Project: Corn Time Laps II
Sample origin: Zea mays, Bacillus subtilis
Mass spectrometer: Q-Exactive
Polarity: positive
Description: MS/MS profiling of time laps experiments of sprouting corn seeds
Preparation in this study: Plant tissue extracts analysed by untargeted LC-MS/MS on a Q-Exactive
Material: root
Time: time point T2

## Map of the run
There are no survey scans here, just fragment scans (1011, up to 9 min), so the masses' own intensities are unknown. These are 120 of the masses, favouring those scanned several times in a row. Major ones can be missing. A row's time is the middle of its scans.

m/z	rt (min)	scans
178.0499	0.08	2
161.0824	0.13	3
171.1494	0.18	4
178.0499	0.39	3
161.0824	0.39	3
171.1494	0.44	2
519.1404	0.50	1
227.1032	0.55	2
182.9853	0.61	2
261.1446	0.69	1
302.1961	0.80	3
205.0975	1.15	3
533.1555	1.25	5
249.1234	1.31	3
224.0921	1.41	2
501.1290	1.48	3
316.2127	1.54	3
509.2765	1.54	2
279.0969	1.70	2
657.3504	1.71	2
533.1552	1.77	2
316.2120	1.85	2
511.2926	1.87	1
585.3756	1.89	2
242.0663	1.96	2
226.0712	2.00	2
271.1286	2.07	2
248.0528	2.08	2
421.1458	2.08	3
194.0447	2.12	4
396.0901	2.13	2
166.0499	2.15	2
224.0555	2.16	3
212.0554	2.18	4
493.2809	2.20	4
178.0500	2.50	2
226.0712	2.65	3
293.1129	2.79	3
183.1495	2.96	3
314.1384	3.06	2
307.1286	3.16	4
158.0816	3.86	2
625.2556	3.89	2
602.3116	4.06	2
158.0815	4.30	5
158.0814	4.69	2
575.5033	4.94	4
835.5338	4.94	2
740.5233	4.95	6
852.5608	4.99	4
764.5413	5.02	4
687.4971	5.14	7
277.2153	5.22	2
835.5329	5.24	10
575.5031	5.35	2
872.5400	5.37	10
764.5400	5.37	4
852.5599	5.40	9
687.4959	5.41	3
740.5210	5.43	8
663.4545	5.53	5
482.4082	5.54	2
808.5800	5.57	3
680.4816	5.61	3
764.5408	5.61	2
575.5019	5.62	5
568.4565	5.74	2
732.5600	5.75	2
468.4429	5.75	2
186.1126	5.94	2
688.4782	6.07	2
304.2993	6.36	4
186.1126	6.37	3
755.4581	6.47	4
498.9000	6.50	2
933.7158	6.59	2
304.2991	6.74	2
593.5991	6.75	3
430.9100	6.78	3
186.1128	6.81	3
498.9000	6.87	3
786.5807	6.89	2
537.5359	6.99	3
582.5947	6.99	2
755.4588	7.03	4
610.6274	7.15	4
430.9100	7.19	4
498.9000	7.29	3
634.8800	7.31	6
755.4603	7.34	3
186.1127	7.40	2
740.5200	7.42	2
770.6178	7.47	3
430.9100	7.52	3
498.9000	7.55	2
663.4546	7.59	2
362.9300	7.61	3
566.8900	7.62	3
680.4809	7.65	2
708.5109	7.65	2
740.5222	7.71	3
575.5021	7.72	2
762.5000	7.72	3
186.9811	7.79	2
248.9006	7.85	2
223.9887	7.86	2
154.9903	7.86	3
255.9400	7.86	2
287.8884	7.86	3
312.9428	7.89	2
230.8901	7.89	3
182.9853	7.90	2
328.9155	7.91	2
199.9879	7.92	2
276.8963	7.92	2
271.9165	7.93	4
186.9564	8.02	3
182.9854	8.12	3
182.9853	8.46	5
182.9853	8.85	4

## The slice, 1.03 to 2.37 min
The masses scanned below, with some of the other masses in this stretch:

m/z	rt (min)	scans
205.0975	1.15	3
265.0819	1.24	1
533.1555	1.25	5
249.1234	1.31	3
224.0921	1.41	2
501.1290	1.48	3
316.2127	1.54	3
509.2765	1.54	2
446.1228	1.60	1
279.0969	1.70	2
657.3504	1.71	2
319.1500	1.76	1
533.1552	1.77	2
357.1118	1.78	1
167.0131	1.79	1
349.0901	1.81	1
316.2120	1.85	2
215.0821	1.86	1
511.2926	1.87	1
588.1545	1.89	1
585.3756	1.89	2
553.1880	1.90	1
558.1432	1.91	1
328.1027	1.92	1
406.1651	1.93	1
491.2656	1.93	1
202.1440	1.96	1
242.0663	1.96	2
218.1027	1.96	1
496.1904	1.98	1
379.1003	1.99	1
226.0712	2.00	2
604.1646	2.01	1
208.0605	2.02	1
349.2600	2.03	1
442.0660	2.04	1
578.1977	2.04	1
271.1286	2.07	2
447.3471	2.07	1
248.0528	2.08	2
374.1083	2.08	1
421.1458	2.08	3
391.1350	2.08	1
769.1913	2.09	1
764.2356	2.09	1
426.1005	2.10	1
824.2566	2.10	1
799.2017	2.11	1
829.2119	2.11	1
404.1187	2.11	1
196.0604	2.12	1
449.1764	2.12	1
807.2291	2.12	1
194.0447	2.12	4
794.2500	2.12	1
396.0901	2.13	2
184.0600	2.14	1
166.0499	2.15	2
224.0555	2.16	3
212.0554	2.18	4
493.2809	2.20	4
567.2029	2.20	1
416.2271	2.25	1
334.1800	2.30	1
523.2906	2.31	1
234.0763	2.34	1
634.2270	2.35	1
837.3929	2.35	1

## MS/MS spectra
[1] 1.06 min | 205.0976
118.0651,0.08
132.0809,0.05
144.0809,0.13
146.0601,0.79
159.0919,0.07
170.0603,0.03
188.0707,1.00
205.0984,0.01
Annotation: C11H12N2O2, seen as [M+H]+. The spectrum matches Tryptophan, NC(Cc1c[nH]c2ccccc12)C(=O)O (MSI level 2). Alternative with the same formula: O=C(O)CNCc1c[nH]c2ccccc12.
Peak formulas, by exact mass: 118.0651 = C8H8N+ loss of C3H5NO2; 132.0809 = C9H10N+ loss of C2H3NO2; 144.0809 = C10H10N+ loss of CH3NO2; 146.0601 = C9H8NO+ loss of C2H5NO; 159.0919 = C10H11N2+ loss of CH2O2; 170.0603 = C11H8NO+ loss of H2O + NH3; 188.0707 = C11H10NO2+ loss of NH3; 205.0984 = C11H13N2O2+ (precursor)

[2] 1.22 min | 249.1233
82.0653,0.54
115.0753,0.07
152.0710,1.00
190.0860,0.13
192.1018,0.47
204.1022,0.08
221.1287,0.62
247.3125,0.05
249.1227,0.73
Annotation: Likely formula C13H16N2O3 ([M+H]+, ion C13H17N2O3+). (p = 0.76).
Peak formulas, by exact mass: 82.0653 = C5H8N+; 115.0753 = C6H11O2+; 152.0710 = C8H10NO2+ loss of C5H7NO; 190.0860 = C11H12NO2+ loss of C2H5NO; 192.1018 = C11H14NO2+ loss of C2H3NO; 204.1022 = C12H14NO2+ loss of CH3NO; 221.1287 = C12H17N2O2+ loss of CO; 249.1227 = C13H17N2O3+ (precursor)

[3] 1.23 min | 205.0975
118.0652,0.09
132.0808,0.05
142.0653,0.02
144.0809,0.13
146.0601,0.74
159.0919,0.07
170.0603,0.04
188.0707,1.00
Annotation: Tryptophan, C11H12N2O2, [M+H]+, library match (level 2). SMILES NC(Cc1c[nH]c2ccccc12)C(=O)O The spectrum does not separate it from O=C(O)CNCc1c[nH]c2ccccc12.
Peak formulas, by exact mass: 118.0652 = C8H8N+ loss of C3H5NO2; 132.0808 = C9H10N+ loss of C2H3NO2; 142.0653 = C10H8N+ loss of CH5NO2; 144.0809 = C10H10N+ loss of CH3NO2; 146.0601 = C9H8NO+ loss of C2H5NO; 159.0919 = C10H11N2+ loss of CH2O2; 170.0603 = C11H8NO+ loss of H2O + NH3; 188.0707 = C11H10NO2+ loss of NH3

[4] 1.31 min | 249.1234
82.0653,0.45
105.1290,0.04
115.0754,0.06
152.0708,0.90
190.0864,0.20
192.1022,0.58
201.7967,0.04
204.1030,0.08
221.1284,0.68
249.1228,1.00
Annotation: Likely formula C13H16N2O3 ([M+H]+, ion C13H17N2O3+). (p = 0.76).
Peak formulas, by exact mass: 82.0653 = C5H8N+; 115.0754 = C6H11O2+; 152.0708 = C8H10NO2+ loss of C5H7NO; 190.0864 = C11H12NO2+ loss of C2H5NO; 192.1022 = C11H14NO2+ loss of C2H3NO; 204.1030 = C12H14NO2+ loss of CH3NO; 221.1284 = C12H17N2O2+ loss of CO; 249.1228 = C13H17N2O3+ (precursor)

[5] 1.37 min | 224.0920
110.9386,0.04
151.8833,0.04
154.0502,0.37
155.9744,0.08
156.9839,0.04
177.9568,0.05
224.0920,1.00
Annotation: Composition C11H14NO4+; not identified further. This ion alone may not settle the call. (p = 0.97).
Peak formulas, by exact mass: 154.0502 = C7H8NO3+ loss of C4H6O; 224.0920 = C11H14NO4+ (precursor)

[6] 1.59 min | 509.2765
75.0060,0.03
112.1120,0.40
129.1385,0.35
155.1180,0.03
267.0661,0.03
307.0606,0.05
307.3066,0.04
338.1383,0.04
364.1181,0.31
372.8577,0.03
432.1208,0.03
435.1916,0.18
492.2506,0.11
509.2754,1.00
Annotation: Likely formula C28H36N4O5 ([M+H]+, ion C28H37N4O5+). (p = 0.97).
Peak formulas, by exact mass: 112.1120 = C7H14N+; 129.1385 = C7H17N2+; 155.1180 = C8H15N2O+; 307.0606 = C18H11O5+; 338.1383 = C20H20NO4+; 364.1181 = C21H18NO5+; 435.1916 = C25H27N2O5+ loss of C3H10N2; 492.2506 = C28H34N3O5+ loss of NH3; 509.2754 = C28H37N4O5+ (precursor)

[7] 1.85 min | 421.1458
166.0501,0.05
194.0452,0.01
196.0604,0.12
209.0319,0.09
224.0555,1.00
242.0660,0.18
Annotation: Likely formula C16H21NO11 ([M+NH4]+, ion C16H25N2O11+). (p = 0.99).
Peak formulas, by exact mass: 166.0501 = C8H8NO3+; 196.0604 = C9H10NO4+; 224.0555 = C10H10NO5+; 242.0660 = C10H12NO6+

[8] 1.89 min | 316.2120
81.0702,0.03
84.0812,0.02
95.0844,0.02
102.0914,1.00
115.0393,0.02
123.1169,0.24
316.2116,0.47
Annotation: Likely formula C16H29NO5 ([M+H]+, ion C16H30NO5+). (p = 0.91).
Chance of each structure for C16H29NO5 [M+H]+: COC(=O)CCC(=O)OCCN1C(C)(C)CC(O)CC1(C)C, p=11%; CC1(C)CC(OC(=O)CCCC(=O)O)CC(C)(C)N1CCO (in silico), p=3%; COC(=O)CCC(=O)OC1CC(C)(C)N(CCO)C(C)(C)C1 (in silico), p=3%; other, p=83%
Peak formulas, by exact mass: 102.0914 = C5H12NO+; 123.1169 = C9H15+; 316.2116 = C16H30NO5+ (precursor)

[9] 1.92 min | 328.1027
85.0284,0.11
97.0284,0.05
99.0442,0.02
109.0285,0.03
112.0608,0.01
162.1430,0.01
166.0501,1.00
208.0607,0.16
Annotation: Composition C14H18NO8+; not identified further. (p = 1.00).
Peak formulas, by exact mass: 85.0284 = C4H5O2+; 97.0284 = C5H5O2+; 166.0501 = C8H8NO3+; 208.0607 = C10H10NO4+

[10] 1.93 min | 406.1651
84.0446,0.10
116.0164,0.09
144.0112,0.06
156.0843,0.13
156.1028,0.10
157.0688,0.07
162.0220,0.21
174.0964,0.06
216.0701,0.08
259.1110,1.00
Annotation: Likely formula C16H27N3O7S ([M+H]+, ion C16H28N3O7S+). (p = 0.93).
Chance of each structure for C16H27N3O7S [M+H]+: CCCC(CC=O)SCC(NC(=O)CCC(N)C(=O)O)C(=O)NCC(=O)O, p=37%; other, p=63%
Peak formulas, by exact mass: 84.0446 = C4H6NO+; 116.0164 = C4H6NOS+; 144.0112 = C5H6NO2S+; 156.0843 = C8H14NS+; 156.1028 = C8H14NO2+; 157.0688 = C8H13OS+; 162.0220 = C5H8NO3S+; 216.0701 = C9H14NO3S+; 259.1110 = C11H19N2O3S+

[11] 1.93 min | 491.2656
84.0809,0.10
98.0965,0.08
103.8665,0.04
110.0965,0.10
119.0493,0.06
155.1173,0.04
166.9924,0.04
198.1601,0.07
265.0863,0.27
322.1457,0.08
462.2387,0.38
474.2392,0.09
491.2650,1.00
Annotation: Likely formula C28H34N4O4 ([M+H]+, ion C28H35N4O4+). (p = 0.91).
Peak formulas, by exact mass: 84.0809 = C5H10N+; 98.0965 = C6H12N+; 110.0965 = C7H12N+; 119.0493 = C8H7O+; 155.1173 = C8H15N2O+; 198.1601 = C10H20N3O+; 265.0863 = C17H13O3+; 322.1457 = C20H20NO3+; 462.2387 = C27H32N3O4+ loss of CH3N; 474.2392 = C28H32N3O4+ loss of NH3; 491.2650 = C28H35N4O4+ (precursor)

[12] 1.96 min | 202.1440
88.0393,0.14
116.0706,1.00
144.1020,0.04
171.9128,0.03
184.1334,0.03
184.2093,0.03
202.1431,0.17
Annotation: Composition C10H20NO3+; not identified further. (p = 0.97).
Peak formulas, by exact mass: 88.0393 = C3H6NO2+; 116.0706 = C5H10NO2+ loss of C5H10O; 202.1431 = C10H20NO3+ (precursor)

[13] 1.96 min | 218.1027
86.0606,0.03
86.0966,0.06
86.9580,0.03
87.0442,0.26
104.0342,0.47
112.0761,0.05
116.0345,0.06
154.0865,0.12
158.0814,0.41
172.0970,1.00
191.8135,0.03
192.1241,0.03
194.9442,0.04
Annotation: Likely formula C9H15NO5 ([M+H]+, ion C9H16NO5+). (p = 1.00).
Chance of each structure for C9H15NO5 [M+H]+: 2-[(2-carboxyacetyl)amino]-3-methylpentanoic acid, CCC(C)C(NC(=O)CC(=O)O)C(=O)O (in silico), p=12%; 2-[(2-carboxyacetyl)amino]-4-methylpentanoic acid, CC(C)CC(NC(=O)CC(=O)O)C(=O)O (in silico), p=3%; other, p=85%
Peak formulas, by exact mass: 86.0966 = C5H12N+; 87.0442 = C4H7O2+; 104.0342 = C3H6NO3+; 112.0761 = C6H10NO+; 116.0345 = C4H6NO3+; 154.0865 = C8H12NO2+ loss of CH2O2 + H2O; 158.0814 = C7H12NO3+ loss of C2H4O2; 172.0970 = C8H14NO3+ loss of CH2O2

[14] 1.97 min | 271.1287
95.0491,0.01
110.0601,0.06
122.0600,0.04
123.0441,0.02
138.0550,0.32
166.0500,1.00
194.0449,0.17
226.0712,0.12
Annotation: Tentative composition C12H19N2O5+. (p = 0.52).
Chance of each structure for C12H15NO5 [M+NH4]+: CCOC1Oc2cc(OC)ccc2N(OC)C1=O (in silico), p=11%; other, p=89%
Peak formulas, by exact mass: 110.0601 = C6H8NO+; 138.0550 = C7H8NO2+; 166.0500 = C8H8NO3+; 194.0449 = C9H8NO4+; 226.0712 = C10H12NO5+ loss of C2H7N

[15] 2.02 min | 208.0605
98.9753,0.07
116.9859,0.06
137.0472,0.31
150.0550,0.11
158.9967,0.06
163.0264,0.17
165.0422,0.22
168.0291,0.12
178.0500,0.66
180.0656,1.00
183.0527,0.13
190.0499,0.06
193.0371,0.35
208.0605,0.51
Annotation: Composition C10H10NO4+; not identified further. (p = 1.00).
Peak formulas, by exact mass: 137.0472 = C7H7NO2+•; 150.0550 = C8H8NO2+ loss of C2H2O2; 163.0264 = C8H5NO3+•; 165.0422 = C8H7NO3+•; 168.0291 = C7H6NO4+ loss of C3H4; 178.0500 = C9H8NO3+ loss of CH2O; 180.0656 = C9H10NO3+ loss of CO; 183.0527 = C8H9NO4+•; 190.0499 = C10H8NO3+ loss of H2O; 193.0371 = C9H7NO4+•; 208.0605 = C10H10NO4+ (precursor)

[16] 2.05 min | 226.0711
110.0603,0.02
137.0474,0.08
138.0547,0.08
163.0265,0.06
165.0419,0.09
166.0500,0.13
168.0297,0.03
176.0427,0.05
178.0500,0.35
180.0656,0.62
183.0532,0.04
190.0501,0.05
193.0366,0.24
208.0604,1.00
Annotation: Composition C10H12NO5+; not identified further. (p = 1.00).
Peak formulas, by exact mass: 138.0547 = C7H8NO2+ loss of C3H4O3; 166.0500 = C8H8NO3+ loss of C2H4O2; 178.0500 = C9H8NO3+ loss of CH4O2; 180.0656 = C9H10NO3+ loss of CH2O2; 190.0501 = C10H8NO3+ loss of 2 H2O; 193.0366 = C9H7NO4+•; 208.0604 = C10H10NO4+ loss of H2O

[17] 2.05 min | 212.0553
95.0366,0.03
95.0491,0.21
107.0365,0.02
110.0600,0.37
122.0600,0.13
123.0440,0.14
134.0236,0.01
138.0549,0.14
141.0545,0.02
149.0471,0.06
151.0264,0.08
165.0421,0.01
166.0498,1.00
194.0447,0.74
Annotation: Composition C9H10NO5+; not identified further. (p = 1.00).
Peak formulas, by exact mass: 95.0491 = C6H7O+; 110.0600 = C6H8NO+; 122.0600 = C7H8NO+ loss of C2H2O4; 123.0440 = C7H7O2+ loss of C2H3NO3; 138.0549 = C7H8NO2+ loss of C2H2O3; 166.0498 = C8H8NO3+ loss of CH2O2; 194.0447 = C9H8NO4+ loss of H2O

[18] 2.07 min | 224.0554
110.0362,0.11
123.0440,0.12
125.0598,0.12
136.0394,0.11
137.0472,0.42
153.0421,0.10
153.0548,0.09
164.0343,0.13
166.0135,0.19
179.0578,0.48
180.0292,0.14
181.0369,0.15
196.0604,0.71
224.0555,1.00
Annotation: Composition C10H10NO5+; not identified further. (p = 1.00).
Peak formulas, by exact mass: 110.0362 = C6H6O2+•; 123.0440 = C7H7O2+; 125.0598 = C7H9O2+ loss of C3HNO3; 136.0394 = C7H6NO2+ loss of C3H4O3; 137.0472 = C7H7NO2+•; 153.0421 = C7H7NO3+•; 153.0548 = C8H9O3+ loss of C2HNO2; 164.0343 = C8H6NO3+ loss of C2H4O2; 166.0135 = C7H4NO4+ loss of C3H6O; 179.0578 = C9H9NO3+•; 180.0292 = C8H6NO4+ loss of C2H4O; 181.0369 = C8H7NO4+•; 196.0604 = C9H10NO4+ loss of CO; 224.0555 = C10H10NO5+ (precursor)

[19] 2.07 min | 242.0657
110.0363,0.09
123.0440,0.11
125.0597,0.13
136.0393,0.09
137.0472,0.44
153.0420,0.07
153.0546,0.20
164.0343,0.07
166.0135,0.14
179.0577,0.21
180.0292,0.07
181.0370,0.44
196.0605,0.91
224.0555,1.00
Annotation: Composition C10H12NO6+; not identified further. (p = 1.00).
Peak formulas, by exact mass: 123.0440 = C7H7O2+; 125.0597 = C7H9O2+; 136.0393 = C7H6NO2+; 137.0472 = C7H7NO2+•; 153.0546 = C8H9O3+ loss of C2H3NO3; 164.0343 = C8H6NO3+ loss of C2H6O3; 166.0135 = C7H4NO4+ loss of C3H8O2; 179.0577 = C9H9NO3+•; 180.0292 = C8H6NO4+ loss of C2H6O2; 181.0370 = C8H7NO4+•; 196.0605 = C9H10NO4+ loss of CH2O2; 224.0555 = C10H10NO5+ loss of H2O

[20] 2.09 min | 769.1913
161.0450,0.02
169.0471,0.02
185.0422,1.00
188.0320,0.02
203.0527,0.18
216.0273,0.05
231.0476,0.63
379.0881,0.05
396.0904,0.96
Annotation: Composition C30H38N2NaO20+; not identified further. (p = 0.97).
Peak formulas, by exact mass: 185.0422 = C6H10NaO5+; 203.0527 = C6H12NaO6+; 216.0273 = C9H7NNaO4+; 231.0476 = C7H12NaO7+; 396.0904 = C15H19NNaO10+

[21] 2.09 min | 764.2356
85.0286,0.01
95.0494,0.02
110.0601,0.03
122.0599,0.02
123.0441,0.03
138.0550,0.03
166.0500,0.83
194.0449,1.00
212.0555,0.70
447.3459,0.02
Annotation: [2M+NH4]+ of C15H19NO10; a weak lead is DIMBOA + O-Hex, COc1ccc2c(c1)OC(OC1OC(CO)C(O)C(O)C1O)C(=O)N2O or something close to it. This ion alone may not settle the call. (p = 0.51).
Peak formulas, by exact mass: 166.0500 = C8H8NO3+; 194.0449 = C9H8NO4+; 212.0555 = C9H10NO5+

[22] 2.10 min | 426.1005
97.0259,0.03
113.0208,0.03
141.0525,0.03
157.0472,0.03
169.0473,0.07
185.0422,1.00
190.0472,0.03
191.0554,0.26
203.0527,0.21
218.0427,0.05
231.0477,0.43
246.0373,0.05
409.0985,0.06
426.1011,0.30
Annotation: This mass peaks at the same time as that of scan 7, and the two masses fit one molecule, C16H21NO11, as [M+NH4]+ there and [M+Na]+ here. That would make the ion C16H21NNaO11+.
Chance of each structure for C16H21NO11 [M+Na]+: COc1ccc2c(c1OC)OC(OC1OC(CO)C(O)C(O)C1O)C(=O)N2O, p=46%; COc1ccc2c(c1)OC(O)(C1(O)C(O)OC(CO)C(O)C1O)C(=O)N2OC, p=5%; COc1cc2c(cc1OC)N(O)C(=O)C(OC1OC(CO)C(O)C(O)C1O)O2 (in silico), p=4%; COc1c(CO)ccc2c1OC(OC1OC(CO)C(O)C(O)C1O)C(=O)N2O, p=4%; other, p=41%
Peak formulas, by exact mass: 169.0473 = C6H10NaO4+; 185.0422 = C6H10NaO5+; 191.0554 = C7H11O6+; 203.0527 = C6H12NaO6+; 218.0427 = C9H9NNaO4+; 231.0477 = C7H12NaO7+; 246.0373 = C10H9NNaO5+; 426.1011 = C16H21NNaO11+ (precursor)

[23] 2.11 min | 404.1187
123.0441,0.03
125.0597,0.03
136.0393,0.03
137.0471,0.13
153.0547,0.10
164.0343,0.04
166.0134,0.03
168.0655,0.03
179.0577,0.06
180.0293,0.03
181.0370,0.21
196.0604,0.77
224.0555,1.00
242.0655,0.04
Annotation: This mass peaks at the same time as that of scan 7, and the two masses fit one molecule, C16H21NO11, as [M+NH4]+ there and [M+H]+ here. [M+H]+ of C16H21NO11; a weak lead is COc1ccc2c(c1OC)OC(OC1OC(CO)C(O)C(O)C1O)C(=O)N2O or something close to it. (p = 0.58). Class: Organooxygen compounds.
Peak formulas, by exact mass: 137.0471 = C7H7NO2+•; 153.0547 = C8H9O3+; 181.0370 = C8H7NO4+•; 196.0604 = C9H10NO4+; 224.0555 = C10H10NO5+; 242.0655 = C10H12NO6+

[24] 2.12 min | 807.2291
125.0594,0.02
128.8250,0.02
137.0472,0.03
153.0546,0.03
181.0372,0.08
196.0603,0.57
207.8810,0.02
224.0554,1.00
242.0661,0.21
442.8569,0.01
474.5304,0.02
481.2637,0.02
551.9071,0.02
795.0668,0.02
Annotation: Comes out with scan 23, and together they fit one molecule, C16H21NO11, as [M+H]+ there and [2M+H]+ here. That would make the ion C32H43N2O22+.
Peak formulas, by exact mass: 196.0603 = C9H10NO4+; 224.0554 = C10H10NO5+; 242.0661 = C10H12NO6+

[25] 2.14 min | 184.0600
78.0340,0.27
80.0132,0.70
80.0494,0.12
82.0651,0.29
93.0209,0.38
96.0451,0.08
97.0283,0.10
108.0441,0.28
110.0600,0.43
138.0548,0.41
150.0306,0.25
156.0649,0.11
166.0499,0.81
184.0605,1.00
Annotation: Likely formula C8H9NO4 ([M+H]+, ion C8H10NO4+). (p = 0.98).
Peak formulas, by exact mass: 78.0340 = C5H4N+; 80.0132 = C4H2NO+; 80.0494 = C5H6N+; 82.0651 = C5H8N+; 93.0209 = C5H3NO+•; 96.0451 = C5H6NO+ loss of C3H4O3; 97.0283 = C5H5O2+ loss of C3H5NO2; 108.0441 = C6H6NO+ loss of C2H4O3; 110.0600 = C6H8NO+ loss of C2H2O3; 138.0548 = C7H8NO2+ loss of CH2O2; 150.0306 = C8H6O3+•; 156.0649 = C7H10NO3+ loss of CO; 166.0499 = C8H8NO3+ loss of H2O; 184.0605 = C8H10NO4+ (precursor)

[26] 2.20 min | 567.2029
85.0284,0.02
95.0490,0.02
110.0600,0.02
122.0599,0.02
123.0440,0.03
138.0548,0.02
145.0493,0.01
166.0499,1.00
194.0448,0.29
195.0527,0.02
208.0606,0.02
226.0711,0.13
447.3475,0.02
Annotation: Likely formula C22H31NO15 ([M+NH4]+, ion C22H35N2O15+). (p = 0.99).
Chance of each structure for C22H31NO15 [M+NH4]+: COc1ccc2c(c1)OC(OC1OC(CO)C(O)C(OC3OC(CO)C(O)C(O)C3O)C1O)C(=O)N2OC (in silico), p=7%; COc1ccc2c(c1)OC(OC1OC(COC3OC(CO)C(O)C(O)C3O)C(O)C(O)C1O)C(=O)N2OC (in silico), p=5%; COc1ccc2c(c1)OC(OC1OC(CO)C(OC3OC(CO)C(O)C(O)C3O)C(O)C1O)C(=O)N2OC (in silico), p=4%; other, p=84%
Peak formulas, by exact mass: 166.0499 = C8H8NO3+; 194.0448 = C9H8NO4+; 226.0711 = C10H12NO5+

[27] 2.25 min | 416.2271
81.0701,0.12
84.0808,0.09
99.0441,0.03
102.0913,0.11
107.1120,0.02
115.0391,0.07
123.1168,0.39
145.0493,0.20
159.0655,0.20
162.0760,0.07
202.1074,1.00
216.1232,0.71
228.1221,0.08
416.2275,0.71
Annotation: Likely formula C20H33NO8 ([M+H]+, ion C20H34NO8+). (p = 0.94).
Peak formulas, by exact mass: 81.0701 = C6H9+; 84.0808 = C5H10N+; 102.0913 = C5H12NO+; 115.0391 = C5H7O3+; 123.1168 = C9H15+; 145.0493 = C6H9O4+; 159.0655 = C7H11O4+; 162.0760 = C6H12NO4+; 202.1074 = C9H16NO4+; 216.1232 = C10H18NO4+; 228.1221 = C11H18NO4+; 416.2275 = C20H34NO8+ (precursor)

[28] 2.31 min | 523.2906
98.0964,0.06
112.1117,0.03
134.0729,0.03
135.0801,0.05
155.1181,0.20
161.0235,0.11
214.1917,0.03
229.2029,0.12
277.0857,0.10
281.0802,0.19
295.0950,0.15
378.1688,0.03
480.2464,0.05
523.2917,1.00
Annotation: Likely formula C29H38N4O5 ([M+H]+, ion C29H39N4O5+). (p = 0.95).
Chance of each structure for C29H38N4O5 [M+H]+: Ephedradine B, COc1cc(C2Oc3ccc4cc3C2C(=O)N2CCCCNCCCNC4CC(O)=NCCC2)ccc1O, p=11%; COc1cc2cc3c1OC(c1ccc(O)cc1)C3C(=O)N1CCCCNCCCNC2CC(=O)NCCC1, p=6%; COc1ccc(C2Oc3c(O)cc4cc3C2C(=O)N2CCCCNCCCNC4CC(=O)NCCC2)cc1 (in silico), p=5%; other, p=78%
Peak formulas, by exact mass: 98.0964 = C6H12N+; 112.1117 = C7H14N+; 134.0729 = C9H10O+•; 135.0801 = C9H11O+; 155.1181 = C8H15N2O+; 161.0235 = C9H5O3+; 214.1917 = C11H24N3O+; 229.2029 = C11H25N4O+; 277.0857 = C18H13O3+; 281.0802 = C17H13O4+; 523.2917 = C29H39N4O5+ (precursor)

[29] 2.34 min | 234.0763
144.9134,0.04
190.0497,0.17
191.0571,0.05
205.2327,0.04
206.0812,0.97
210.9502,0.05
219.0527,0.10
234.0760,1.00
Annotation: Composition C12H12NO4+; not identified further. (p = 0.99).
Peak formulas, by exact mass: 190.0497 = C10H8NO3+ loss of C2H4O; 206.0812 = C11H12NO3+ loss of CO; 219.0527 = C11H9NO4+•; 234.0760 = C12H12NO4+ (precursor)

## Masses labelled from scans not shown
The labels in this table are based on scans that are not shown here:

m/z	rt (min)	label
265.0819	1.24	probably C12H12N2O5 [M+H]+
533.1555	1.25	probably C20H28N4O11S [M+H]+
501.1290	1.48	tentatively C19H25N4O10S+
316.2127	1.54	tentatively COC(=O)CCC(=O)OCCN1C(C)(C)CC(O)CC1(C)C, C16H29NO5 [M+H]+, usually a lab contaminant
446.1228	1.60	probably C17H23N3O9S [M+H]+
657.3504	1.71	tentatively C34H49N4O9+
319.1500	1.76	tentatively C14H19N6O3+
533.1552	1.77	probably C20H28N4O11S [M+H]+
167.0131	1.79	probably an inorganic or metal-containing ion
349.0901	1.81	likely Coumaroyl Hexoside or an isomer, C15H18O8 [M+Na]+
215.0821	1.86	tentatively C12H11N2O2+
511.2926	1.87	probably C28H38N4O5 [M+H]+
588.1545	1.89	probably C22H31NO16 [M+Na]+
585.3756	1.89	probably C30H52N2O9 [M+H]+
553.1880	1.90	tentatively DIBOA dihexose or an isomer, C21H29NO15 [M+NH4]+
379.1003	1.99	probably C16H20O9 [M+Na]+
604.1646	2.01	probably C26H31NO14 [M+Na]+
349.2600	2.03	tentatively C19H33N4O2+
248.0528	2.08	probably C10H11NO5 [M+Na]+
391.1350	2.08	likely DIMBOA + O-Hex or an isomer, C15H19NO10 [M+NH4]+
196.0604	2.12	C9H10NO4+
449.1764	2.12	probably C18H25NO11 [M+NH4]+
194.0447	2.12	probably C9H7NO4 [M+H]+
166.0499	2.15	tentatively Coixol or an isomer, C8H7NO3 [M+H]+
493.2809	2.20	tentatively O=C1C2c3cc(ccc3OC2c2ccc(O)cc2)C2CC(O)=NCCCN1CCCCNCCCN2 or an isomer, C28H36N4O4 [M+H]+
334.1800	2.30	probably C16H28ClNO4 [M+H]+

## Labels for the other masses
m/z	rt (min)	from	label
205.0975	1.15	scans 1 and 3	putatively Tryptophan or an isomer, C11H12N2O2 [M+H]+
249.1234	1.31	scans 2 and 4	probably C13H16N2O3 [M+H]+
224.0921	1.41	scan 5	probably C11H14NO4+
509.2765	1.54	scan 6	probably C28H36N4O5 [M+H]+
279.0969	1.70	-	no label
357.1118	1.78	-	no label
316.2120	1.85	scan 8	probably C16H29NO5 [M+H]+
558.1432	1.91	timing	probably [M+Na]+ of the molecule that gives 553.1880 (tentatively DIBOA dihexose or an isomer)
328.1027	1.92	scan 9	C14H18NO8+
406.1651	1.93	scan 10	probably C16H27N3O7S [M+H]+
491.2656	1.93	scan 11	probably C28H34N4O4 [M+H]+
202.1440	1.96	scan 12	C10H20NO3+
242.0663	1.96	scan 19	C10H12NO6+
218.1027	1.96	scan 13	probably C9H15NO5 [M+H]+
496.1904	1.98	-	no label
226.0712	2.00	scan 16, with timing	probably [M+H]+ of the molecule that gives 248.0528 (C10H11NO5)
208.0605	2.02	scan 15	C10H10NO4+
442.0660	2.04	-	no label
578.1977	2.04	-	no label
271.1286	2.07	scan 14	tentatively C12H19N2O5+
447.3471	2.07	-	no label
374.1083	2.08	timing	probably [M+H]+ of the molecule that gives 391.1350 (likely DIMBOA + O-Hex or an isomer)
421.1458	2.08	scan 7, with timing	probably [M+NH4]+ of the molecule that gives 404.1187 (C16H21NO11)
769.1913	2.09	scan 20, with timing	probably [2M+Na]+ of the molecule that gives 391.1350 (likely DIMBOA + O-Hex or an isomer)
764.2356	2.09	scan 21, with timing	probably [2M+NH4]+ of the molecule that gives 391.1350 (likely DIMBOA + O-Hex or an isomer)
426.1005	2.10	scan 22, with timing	probably [M+Na]+ of the molecule that gives 404.1187 (C16H21NO11)
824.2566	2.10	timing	probably [2M+NH4]+ of the molecule that gives 404.1187 (C16H21NO11)
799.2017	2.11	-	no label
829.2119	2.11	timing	probably [2M+Na]+ of the molecule that gives 404.1187 (C16H21NO11)
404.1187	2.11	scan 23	tentatively COc1ccc2c(c1OC)OC(OC1OC(CO)C(O)C(O)C1O)C(=O)N2O or an isomer, C16H21NO11 [M+H]+
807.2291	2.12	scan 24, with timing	probably [2M+H]+ of the molecule that gives 404.1187 (C16H21NO11)
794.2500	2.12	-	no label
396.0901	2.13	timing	probably [M+Na]+ of the molecule that gives 391.1350 (likely DIMBOA + O-Hex or an isomer)
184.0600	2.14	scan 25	probably C8H9NO4 [M+H]+
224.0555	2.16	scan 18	C10H10NO5+
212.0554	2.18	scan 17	C9H10NO5+
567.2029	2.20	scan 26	probably C22H31NO15 [M+NH4]+
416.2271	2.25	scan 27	probably C20H33NO8 [M+H]+
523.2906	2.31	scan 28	probably C29H38N4O5 [M+H]+
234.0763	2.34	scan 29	C12H12NO4+
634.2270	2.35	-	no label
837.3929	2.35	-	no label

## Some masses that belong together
- At 1.90 min, 2 masses probably come from one molecule, tentatively DIBOA dihexose or an isomer (C21H29NO15): 553.1880 [M+NH4]+ and 558.1432 [M+Na]+.
- At 2.08 min, 2 masses probably come from one molecule, C10H11NO5: 248.0528 [M+Na]+ and 226.0712 [M+H]+.
- At 2.08 min, 5 masses probably come from one molecule, likely DIMBOA + O-Hex or an isomer (C15H19NO10): 391.1350 [M+NH4]+, 374.1083 [M+H]+, 396.0901 [M+Na]+, 769.1913 [2M+Na]+ and 764.2356 [2M+NH4]+.
- At 2.11 min, 6 masses probably come from one molecule, tentatively COc1ccc2c(c1OC)OC(OC1OC(CO)C(O)C(O)C1O)C(=O)N2O or an isomer (C16H21NO11): 404.1187 [M+H]+, 426.1005 [M+Na]+, 421.1458 [M+NH4]+, 807.2291 [2M+H]+, 829.2119 [2M+Na]+ and 824.2566 [2M+NH4]+.